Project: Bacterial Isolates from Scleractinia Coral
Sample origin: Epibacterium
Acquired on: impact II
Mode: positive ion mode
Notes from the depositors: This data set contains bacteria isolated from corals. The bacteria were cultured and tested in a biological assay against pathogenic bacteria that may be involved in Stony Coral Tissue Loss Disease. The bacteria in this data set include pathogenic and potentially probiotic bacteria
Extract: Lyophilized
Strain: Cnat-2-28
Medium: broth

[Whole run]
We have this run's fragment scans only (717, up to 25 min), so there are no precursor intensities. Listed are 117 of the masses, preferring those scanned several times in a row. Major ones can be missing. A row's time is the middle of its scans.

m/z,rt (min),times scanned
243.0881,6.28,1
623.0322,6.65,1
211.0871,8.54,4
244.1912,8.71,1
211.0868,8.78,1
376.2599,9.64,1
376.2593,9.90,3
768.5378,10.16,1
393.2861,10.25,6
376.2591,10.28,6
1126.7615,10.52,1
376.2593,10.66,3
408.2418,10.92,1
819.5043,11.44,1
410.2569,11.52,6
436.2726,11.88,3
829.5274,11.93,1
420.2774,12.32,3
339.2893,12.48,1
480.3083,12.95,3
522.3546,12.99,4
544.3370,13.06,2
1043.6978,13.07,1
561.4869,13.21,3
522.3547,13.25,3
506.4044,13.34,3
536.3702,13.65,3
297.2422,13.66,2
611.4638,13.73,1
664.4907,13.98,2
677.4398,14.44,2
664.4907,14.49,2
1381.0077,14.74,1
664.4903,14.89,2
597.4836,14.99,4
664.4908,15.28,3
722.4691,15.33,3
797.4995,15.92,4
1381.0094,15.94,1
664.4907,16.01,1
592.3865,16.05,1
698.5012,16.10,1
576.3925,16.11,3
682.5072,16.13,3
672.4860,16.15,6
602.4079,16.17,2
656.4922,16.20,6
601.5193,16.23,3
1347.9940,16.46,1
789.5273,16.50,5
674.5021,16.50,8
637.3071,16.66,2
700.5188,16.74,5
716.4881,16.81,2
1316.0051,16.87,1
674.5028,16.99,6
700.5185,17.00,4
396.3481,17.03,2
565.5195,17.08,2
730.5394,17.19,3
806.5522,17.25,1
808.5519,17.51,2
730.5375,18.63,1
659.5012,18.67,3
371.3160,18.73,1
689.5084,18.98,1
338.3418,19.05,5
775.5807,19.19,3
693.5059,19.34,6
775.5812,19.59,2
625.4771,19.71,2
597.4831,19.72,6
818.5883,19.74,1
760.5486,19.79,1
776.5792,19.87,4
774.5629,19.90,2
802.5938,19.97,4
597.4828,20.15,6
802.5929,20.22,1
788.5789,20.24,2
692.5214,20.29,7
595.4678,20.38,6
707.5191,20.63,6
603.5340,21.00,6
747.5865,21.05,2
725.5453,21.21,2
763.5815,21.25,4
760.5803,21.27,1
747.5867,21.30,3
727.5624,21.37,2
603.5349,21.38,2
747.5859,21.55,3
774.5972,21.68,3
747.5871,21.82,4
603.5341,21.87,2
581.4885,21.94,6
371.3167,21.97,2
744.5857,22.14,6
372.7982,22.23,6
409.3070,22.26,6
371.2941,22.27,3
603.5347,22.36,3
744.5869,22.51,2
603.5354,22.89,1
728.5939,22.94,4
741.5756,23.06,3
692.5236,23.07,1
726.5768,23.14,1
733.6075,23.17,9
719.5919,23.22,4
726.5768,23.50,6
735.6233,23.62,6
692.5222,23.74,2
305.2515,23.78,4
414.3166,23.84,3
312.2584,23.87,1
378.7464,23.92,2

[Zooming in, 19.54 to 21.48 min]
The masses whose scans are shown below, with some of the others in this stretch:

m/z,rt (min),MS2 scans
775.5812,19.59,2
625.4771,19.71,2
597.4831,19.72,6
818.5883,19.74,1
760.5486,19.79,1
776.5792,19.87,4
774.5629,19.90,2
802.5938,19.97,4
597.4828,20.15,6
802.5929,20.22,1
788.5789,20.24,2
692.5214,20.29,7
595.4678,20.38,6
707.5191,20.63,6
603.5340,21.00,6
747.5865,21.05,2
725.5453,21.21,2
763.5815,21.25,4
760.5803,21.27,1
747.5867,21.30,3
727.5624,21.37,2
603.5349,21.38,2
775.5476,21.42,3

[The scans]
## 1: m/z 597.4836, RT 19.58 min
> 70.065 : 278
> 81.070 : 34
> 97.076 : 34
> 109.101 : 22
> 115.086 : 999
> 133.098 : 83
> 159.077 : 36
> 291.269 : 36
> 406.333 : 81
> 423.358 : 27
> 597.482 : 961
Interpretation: Tentative composition C34H65N2O6+. Estimated probability 0.70.
Peak assignments:
- 70.065 = C4H8N+
- 115.086 = C5H11N2O+
- 133.098 = C5H13N2O2+
- 406.333 = C25H44NO3+ (loss of C9H21NO3)
- 597.482 = C34H65N2O6+ (precursor)

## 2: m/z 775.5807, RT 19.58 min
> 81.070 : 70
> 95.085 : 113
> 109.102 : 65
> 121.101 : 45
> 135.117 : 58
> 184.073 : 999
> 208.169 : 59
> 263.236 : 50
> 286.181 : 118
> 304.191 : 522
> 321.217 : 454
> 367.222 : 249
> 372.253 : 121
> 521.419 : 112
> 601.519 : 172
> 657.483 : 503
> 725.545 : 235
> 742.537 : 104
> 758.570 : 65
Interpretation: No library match. No formula scored well. Fragments with one fitting formula: 135.117 C10H15+, 109.102 C8H13+, 95.085 C7H11+, 81.070 C6H9+.

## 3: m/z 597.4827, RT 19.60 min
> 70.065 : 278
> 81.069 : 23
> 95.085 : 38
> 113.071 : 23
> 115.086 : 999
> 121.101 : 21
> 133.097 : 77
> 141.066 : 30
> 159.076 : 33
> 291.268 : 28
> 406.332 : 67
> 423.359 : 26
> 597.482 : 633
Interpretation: Tentative composition C34H65N2O6+. Estimated probability 0.70.
Peak assignments:
- 70.065 = C4H8N+
- 115.086 = C5H11N2O+
- 133.097 = C5H13N2O2+
- 406.332 = C25H44NO3+ (loss of C9H21NO3)
- 597.482 = C34H65N2O6+ (precursor)

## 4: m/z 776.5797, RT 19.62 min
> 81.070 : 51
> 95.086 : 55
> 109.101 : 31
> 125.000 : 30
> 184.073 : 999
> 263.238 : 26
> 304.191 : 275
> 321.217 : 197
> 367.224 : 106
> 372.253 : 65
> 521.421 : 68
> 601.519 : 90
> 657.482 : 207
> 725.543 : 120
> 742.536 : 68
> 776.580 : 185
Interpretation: Tentative composition C42H83NO9P+. Estimated probability 0.65. Likely class: Glycerophospholipids.
Peak assignments:
- 81.070 = C6H9+
- 95.086 = C7H11+
- 184.073 = C5H15NO4P+
- 304.191 = C18H26NO3+
- 321.217 = C16H34O4P+
- 367.224 = C17H36O6P+
- 372.253 = C23H34NO3+
- 521.421 = C32H57O5+
- 601.519 = C39H69O4+
- 742.536 = C41H77NO8P+
- 776.580 = C42H83NO9P+ (precursor)

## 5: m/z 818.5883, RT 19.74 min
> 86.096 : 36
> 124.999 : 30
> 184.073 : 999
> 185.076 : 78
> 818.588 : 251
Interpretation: Probably PC 36:2;O2, C44H84NO10P, as [M+H]+. Estimated probability 0.82.
Peak assignments:
- 184.073 = C5H15NO4P+
- 818.588 = C44H85NO10P+ (precursor)

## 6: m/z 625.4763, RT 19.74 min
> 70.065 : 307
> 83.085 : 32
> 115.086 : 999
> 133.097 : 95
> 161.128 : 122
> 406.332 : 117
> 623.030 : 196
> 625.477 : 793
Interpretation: Likely formula C35H64N2O7 ([M+H]+, ion C35H65N2O7+). A better scan would help confirm this. Estimated probability 0.78.
Ranked candidates for C35H64N2O7 [M+H]+:
- 12% CCCCCC=CCCCCCCCC(=O)OC(CCCCCCC)CCCCCCC(=O)NCC(=O)NC(CO)C(=O)O
- 8% CC(C)CCCCCCCC=CCCC(=O)OC(CCCCCCCCCC(C)C)CC(=O)NCC(=O)NC(CO)C(=O)O (in silico)
- 80% something else
Peak assignments:
- 70.065 = C4H8N+
- 115.086 = C5H11N2O+
- 133.097 = C5H13N2O2+
- 161.128 = C7H17N2O2+
- 406.332 = C25H44NO3+
- 625.477 = C35H65N2O7+ (precursor)

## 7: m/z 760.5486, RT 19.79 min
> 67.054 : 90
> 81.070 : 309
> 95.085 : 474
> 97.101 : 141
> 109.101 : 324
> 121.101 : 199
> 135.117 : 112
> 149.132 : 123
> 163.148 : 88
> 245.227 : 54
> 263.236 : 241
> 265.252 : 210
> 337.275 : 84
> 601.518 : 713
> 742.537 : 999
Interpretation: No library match. No formula scored well. Precursor loses H2O to 742.537. Fragments with one fitting formula: 163.148 C12H19+, 149.132 C11H17+, 135.117 C10H15+, 121.101 C9H13+, 109.101 C8H13+, 97.101 C7H13+, 95.085 C7H11+, 81.070 C6H9+, 67.054 C5H7+.

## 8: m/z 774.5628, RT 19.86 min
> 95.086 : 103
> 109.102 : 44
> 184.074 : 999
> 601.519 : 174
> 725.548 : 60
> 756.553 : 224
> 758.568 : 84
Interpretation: Probably PC 34:2;O, C42H80NO9P, as [M+H]+. Estimated probability 0.81.
Peak assignments:
- 95.086 = C7H11+
- 109.102 = C8H13+
- 184.074 = C5H15NO4P+
- 601.519 = C39H69O4+
- 756.553 = C42H79NO8P+ (loss of H2O)

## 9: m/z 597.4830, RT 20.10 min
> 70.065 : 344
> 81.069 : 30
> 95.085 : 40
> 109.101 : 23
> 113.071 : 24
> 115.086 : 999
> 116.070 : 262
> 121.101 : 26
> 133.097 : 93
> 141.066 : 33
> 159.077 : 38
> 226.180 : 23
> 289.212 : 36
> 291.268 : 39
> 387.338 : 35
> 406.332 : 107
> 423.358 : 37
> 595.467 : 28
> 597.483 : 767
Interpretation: Tentative composition C34H65N2O6+. Estimated probability 0.70.
Peak assignments:
- 70.065 = C4H8N+
- 115.086 = C5H11N2O+
- 116.070 = C5H10NO2+
- 133.097 = C5H13N2O2+
- 406.332 = C25H44NO3+ (loss of C9H21NO3)
- 597.483 = C34H65N2O6+ (precursor)

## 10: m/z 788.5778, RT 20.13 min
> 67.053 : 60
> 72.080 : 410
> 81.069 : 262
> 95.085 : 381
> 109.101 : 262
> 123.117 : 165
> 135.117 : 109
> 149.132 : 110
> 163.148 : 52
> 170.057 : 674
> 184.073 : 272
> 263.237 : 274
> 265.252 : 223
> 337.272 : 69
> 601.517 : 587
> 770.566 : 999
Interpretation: Tentative composition C43H83NO9P+. Estimated probability 0.64.
Peak assignments:
- 67.053 = C5H7+
- 72.080 = C4H10N+
- 81.069 = C6H9+
- 95.085 = C7H11+
- 109.101 = C8H13+
- 123.117 = C9H15+
- 135.117 = C10H15+
- 149.132 = C11H17+
- 163.148 = C12H19+
- 170.057 = C4H13NO4P+
- 184.073 = C5H15NO4P+
- 263.237 = C18H31O+
- 265.252 = C18H33O+
- 337.272 = C21H37O3+
- 601.517 = C39H69O4+
- 770.566 = C43H81NO8P+ (loss of H2O)

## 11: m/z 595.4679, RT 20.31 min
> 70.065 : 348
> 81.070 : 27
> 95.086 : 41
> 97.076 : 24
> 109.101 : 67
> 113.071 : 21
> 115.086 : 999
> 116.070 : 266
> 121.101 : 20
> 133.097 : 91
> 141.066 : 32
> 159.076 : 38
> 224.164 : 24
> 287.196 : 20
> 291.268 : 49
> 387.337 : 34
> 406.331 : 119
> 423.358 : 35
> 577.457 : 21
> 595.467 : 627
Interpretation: Likely formula C34H62N2O6 ([M+H]+, ion C34H63N2O6+). Estimated probability 0.80.
Peak assignments:
- 70.065 = C4H8N+
- 95.086 = C7H11+
- 109.101 = C8H13+
- 115.086 = C5H11N2O+
- 116.070 = C5H10NO2+
- 133.097 = C5H13N2O2+
- 291.268 = C20H35O+
- 406.331 = C25H44NO3+ (loss of C9H19NO3)
- 595.467 = C34H63N2O6+ (precursor)

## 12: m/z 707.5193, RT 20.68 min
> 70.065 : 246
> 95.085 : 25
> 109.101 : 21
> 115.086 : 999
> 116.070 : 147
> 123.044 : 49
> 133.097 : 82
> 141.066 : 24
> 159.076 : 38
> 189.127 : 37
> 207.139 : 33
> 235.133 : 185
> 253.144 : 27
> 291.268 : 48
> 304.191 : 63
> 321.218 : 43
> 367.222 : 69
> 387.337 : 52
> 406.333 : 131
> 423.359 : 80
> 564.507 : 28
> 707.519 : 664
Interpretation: Tentative composition C40H71N2O8+. Estimated probability 0.61.
Peak assignments:
- 70.065 = C4H8N+
- 115.086 = C5H11N2O+
- 116.070 = C5H10NO2+
- 123.044 = C7H7O2+
- 133.097 = C5H13N2O2+
- 235.133 = C14H19O3+
- 291.268 = C20H35O+
- 304.191 = C18H26NO3+
- 321.218 = C18H29N2O3+
- 367.222 = C19H31N2O5+
- 387.337 = C25H43N2O+
- 406.333 = C25H44NO3+
- 423.359 = C25H47N2O3+
- 707.519 = C40H71N2O8+ (precursor)

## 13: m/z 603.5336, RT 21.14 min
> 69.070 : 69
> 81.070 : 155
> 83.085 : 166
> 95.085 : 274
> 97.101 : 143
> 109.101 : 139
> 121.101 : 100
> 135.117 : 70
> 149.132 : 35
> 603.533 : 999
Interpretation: Composition C39H71O4+; not identified further. Estimated probability 1.00. Likely class: Glycerolipids.
Peak assignments:
- 69.070 = C5H9+
- 81.070 = C6H9+
- 83.085 = C6H11+
- 95.085 = C7H11+
- 97.101 = C7H13+
- 109.101 = C8H13+
- 121.101 = C9H13+
- 135.117 = C10H15+
- 149.132 = C11H17+
- 603.533 = C39H71O4+ (precursor)

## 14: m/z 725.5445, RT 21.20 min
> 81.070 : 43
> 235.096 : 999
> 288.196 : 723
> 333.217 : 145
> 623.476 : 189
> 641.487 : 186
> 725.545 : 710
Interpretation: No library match. Candidate ion formulas, none certain: C44H73N2O6+ 0.15.

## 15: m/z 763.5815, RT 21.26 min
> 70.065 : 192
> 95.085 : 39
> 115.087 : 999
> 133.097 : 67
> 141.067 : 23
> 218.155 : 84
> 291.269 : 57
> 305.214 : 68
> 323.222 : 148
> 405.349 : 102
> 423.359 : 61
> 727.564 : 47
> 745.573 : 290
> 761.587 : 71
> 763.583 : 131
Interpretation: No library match. No formula scored well. Precursor loses H2O to 745.573. Fragments with one fitting formula: 133.097 C5H13N2O2+, 115.087 C5H11N2O+, 70.065 C4H8N+.

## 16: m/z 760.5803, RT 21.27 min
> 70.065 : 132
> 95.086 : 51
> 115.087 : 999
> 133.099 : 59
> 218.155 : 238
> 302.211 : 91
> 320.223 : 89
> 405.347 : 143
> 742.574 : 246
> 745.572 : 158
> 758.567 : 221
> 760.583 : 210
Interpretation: Tentative composition C42H83NO8P+. A better scan would help confirm this.

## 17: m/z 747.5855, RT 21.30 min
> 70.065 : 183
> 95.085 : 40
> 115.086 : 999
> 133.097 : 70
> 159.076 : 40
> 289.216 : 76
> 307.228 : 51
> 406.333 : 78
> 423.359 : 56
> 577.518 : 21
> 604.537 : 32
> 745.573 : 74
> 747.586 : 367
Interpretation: Composition C42H80N2NaO7+; not identified further. Another ion of the same compound would help confirm this. Estimated probability 0.93.
Peak assignments:
- 70.065 = C4H8N+
- 95.085 = C7H11+
- 115.086 = C5H11N2O+
- 133.097 = C5H13N2O2+
- 289.216 = C19H29O2+
- 307.228 = C19H31O3+
- 406.333 = C25H44NO3+
- 747.586 = C42H80N2NaO7+ (precursor)

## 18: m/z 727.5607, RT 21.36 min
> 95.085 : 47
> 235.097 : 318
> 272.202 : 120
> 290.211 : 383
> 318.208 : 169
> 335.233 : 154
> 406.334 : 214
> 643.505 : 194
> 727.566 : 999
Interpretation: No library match. Candidate ion formulas, none certain: C44H75N2O6+ 0.18. Fragments with one fitting formula: 95.085 C7H11+.

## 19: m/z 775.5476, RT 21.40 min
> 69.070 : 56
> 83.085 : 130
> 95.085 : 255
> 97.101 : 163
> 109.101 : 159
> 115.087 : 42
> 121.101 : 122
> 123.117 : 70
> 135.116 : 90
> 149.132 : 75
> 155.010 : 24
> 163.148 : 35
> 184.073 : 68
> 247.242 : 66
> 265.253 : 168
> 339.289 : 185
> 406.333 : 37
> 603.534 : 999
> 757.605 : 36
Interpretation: Tentative composition C42H80O10P+.
Peak assignments:
- 69.070 = C5H9+
- 83.085 = C6H11+
- 95.085 = C7H11+
- 97.101 = C7H13+
- 109.101 = C8H13+
- 121.101 = C9H13+
- 123.117 = C9H15+
- 135.116 = C10H15+
- 149.132 = C11H17+
- 247.242 = C18H31+
- 265.253 = C18H33O+
- 339.289 = C21H39O3+
- 603.534 = C39H71O4+ (loss of C3H9O6P)

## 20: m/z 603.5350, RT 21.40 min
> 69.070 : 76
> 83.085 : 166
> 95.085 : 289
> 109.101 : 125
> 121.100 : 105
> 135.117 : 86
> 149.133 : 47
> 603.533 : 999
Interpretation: Tentative composition C39H71O4+.
Peak assignments:
- 69.070 = C5H9+
- 83.085 = C6H11+
- 95.085 = C7H11+
- 109.101 = C8H13+
- 121.100 = C9H13+
- 135.117 = C10H15+
- 149.133 = C11H17+
- 603.533 = C39H71O4+ (precursor)

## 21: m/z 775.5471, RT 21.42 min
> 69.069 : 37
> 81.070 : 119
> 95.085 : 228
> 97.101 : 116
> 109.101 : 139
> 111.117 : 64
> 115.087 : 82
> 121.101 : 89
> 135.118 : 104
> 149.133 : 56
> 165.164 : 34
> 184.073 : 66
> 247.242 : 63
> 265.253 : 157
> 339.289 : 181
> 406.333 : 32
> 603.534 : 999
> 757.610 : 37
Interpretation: Tentative composition C42H80O10P+.
Peak assignments:
- 81.070 = C6H9+
- 95.085 = C7H11+
- 97.101 = C7H13+
- 109.101 = C8H13+
- 111.117 = C8H15+
- 121.101 = C9H13+
- 135.118 = C10H15+
- 149.133 = C11H17+
- 247.242 = C18H31+
- 265.253 = C18H33O+
- 339.289 = C21H39O3+
- 603.534 = C39H71O4+ (loss of C3H9O6P)

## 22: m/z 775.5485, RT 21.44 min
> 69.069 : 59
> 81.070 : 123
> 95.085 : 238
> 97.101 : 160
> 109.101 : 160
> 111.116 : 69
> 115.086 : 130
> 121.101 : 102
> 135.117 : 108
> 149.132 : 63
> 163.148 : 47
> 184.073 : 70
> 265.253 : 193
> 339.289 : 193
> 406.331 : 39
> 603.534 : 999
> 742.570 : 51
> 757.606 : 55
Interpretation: Tentative composition C42H80O10P+.
Peak assignments:
- 69.069 = C5H9+
- 81.070 = C6H9+
- 95.085 = C7H11+
- 97.101 = C7H13+
- 109.101 = C8H13+
- 111.116 = C8H15+
- 121.101 = C9H13+
- 135.117 = C10H15+
- 149.132 = C11H17+
- 163.148 = C12H19+
- 265.253 = C18H33O+
- 339.289 = C21H39O3+
- 603.534 = C39H71O4+ (loss of C3H9O6P)

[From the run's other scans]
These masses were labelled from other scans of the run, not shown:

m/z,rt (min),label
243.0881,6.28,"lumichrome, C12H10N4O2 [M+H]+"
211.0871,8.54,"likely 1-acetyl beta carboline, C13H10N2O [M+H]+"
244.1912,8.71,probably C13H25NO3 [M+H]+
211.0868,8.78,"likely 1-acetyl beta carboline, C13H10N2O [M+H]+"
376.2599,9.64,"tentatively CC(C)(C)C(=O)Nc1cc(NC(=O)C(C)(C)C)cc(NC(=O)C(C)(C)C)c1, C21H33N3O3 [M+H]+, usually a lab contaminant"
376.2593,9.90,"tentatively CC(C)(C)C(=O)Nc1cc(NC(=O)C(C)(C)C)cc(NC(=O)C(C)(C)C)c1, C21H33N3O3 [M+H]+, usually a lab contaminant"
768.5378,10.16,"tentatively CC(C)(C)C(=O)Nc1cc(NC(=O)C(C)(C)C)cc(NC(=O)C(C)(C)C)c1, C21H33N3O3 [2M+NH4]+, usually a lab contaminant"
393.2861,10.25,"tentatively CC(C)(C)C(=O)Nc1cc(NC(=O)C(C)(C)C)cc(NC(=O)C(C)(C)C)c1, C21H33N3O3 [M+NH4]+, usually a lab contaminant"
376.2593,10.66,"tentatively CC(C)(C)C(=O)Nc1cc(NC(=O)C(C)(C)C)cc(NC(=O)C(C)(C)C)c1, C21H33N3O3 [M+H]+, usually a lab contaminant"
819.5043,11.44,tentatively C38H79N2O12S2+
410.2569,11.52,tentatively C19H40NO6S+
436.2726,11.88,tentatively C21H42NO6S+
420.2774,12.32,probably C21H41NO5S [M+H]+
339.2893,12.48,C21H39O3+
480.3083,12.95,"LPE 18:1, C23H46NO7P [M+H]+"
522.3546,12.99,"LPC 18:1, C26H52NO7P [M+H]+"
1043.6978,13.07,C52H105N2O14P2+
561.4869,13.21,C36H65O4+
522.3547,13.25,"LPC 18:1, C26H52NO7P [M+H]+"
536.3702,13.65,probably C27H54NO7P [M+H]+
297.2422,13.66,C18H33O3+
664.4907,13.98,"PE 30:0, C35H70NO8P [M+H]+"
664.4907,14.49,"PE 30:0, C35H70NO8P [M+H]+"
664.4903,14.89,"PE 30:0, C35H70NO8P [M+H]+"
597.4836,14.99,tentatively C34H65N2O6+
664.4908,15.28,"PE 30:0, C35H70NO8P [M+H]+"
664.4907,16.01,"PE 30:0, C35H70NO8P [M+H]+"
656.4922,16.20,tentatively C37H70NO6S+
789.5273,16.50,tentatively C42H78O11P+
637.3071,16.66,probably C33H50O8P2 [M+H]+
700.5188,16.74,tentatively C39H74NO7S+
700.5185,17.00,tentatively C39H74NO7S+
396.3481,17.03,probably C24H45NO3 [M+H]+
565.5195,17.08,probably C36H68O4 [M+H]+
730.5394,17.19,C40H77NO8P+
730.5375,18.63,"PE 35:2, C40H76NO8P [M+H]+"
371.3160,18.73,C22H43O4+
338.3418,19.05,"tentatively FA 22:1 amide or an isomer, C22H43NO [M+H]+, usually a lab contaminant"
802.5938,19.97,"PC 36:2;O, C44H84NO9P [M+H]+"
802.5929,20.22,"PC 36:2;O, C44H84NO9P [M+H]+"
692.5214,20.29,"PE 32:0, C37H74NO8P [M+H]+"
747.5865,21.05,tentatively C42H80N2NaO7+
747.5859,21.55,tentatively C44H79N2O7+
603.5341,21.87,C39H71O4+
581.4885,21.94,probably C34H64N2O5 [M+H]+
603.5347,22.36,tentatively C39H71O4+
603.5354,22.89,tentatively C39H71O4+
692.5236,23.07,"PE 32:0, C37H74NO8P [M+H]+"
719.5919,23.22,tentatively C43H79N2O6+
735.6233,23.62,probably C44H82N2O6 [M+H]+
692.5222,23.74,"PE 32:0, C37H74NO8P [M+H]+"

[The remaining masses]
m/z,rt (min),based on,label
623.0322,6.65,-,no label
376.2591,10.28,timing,"probably [M+H]+ of the molecule that gives 393.2861 (C21H33N3O3), usually a lab contaminant"
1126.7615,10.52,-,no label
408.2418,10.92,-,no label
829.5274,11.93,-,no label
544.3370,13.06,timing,probably [M+Na]+ of the molecule that gives 522.3546 (LPC 18:1)
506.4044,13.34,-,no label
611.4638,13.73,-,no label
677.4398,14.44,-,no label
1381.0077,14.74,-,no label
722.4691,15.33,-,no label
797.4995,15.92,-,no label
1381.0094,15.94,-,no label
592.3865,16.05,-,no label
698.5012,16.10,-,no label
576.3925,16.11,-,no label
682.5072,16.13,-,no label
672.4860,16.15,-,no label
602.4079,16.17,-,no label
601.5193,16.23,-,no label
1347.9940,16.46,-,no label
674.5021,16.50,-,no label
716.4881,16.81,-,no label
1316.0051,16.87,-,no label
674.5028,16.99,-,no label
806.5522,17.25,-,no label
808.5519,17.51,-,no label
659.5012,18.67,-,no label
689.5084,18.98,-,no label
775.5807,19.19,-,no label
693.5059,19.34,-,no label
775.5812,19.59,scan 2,no label
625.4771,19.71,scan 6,probably C35H64N2O7 [M+H]+
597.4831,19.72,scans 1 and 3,tentatively C34H65N2O6+
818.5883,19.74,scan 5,"likely PC 36:2;O2, C44H84NO10P [M+H]+"
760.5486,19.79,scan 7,no label
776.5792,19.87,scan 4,tentatively C42H83NO9P+
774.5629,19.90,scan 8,"likely PC 34:2;O, C42H80NO9P [M+H]+"
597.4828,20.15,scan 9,tentatively C34H65N2O6+
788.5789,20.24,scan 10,tentatively C43H83NO9P+
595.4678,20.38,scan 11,probably C34H62N2O6 [M+H]+
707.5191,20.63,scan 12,tentatively C40H71N2O8+
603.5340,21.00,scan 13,C39H71O4+
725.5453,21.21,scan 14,no label
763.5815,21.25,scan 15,no label
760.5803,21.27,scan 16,tentatively C42H83NO8P+
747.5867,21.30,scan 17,probably C42H80N2NaO7+
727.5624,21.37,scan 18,no label
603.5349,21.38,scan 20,tentatively C39H71O4+
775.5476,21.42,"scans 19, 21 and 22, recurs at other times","tentatively C42H80O10P+ (perhaps background, or a peak's tail)"
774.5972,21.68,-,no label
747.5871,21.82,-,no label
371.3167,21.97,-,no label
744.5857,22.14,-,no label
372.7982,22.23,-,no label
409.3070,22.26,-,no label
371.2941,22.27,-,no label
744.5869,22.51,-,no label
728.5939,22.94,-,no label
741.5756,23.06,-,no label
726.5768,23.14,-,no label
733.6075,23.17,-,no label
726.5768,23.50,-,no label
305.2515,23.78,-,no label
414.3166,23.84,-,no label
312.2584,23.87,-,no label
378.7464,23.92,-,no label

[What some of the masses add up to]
- At 10.25 min, 2 masses probably come from one molecule, tentatively CC(C)(C)C(=O)Nc1cc(NC(=O)C(C)(C)C)cc(NC(=O)C(C)(C)C)c1 (C21H33N3O3), usually a lab contaminant: 393.2861 [M+NH4]+ and 376.2591 [M+H]+.
- At 12.99 min, 2 masses probably come from one molecule, LPC 18:1 (C26H52NO7P): 522.3546 [M+H]+ and 544.3370 [M+Na]+.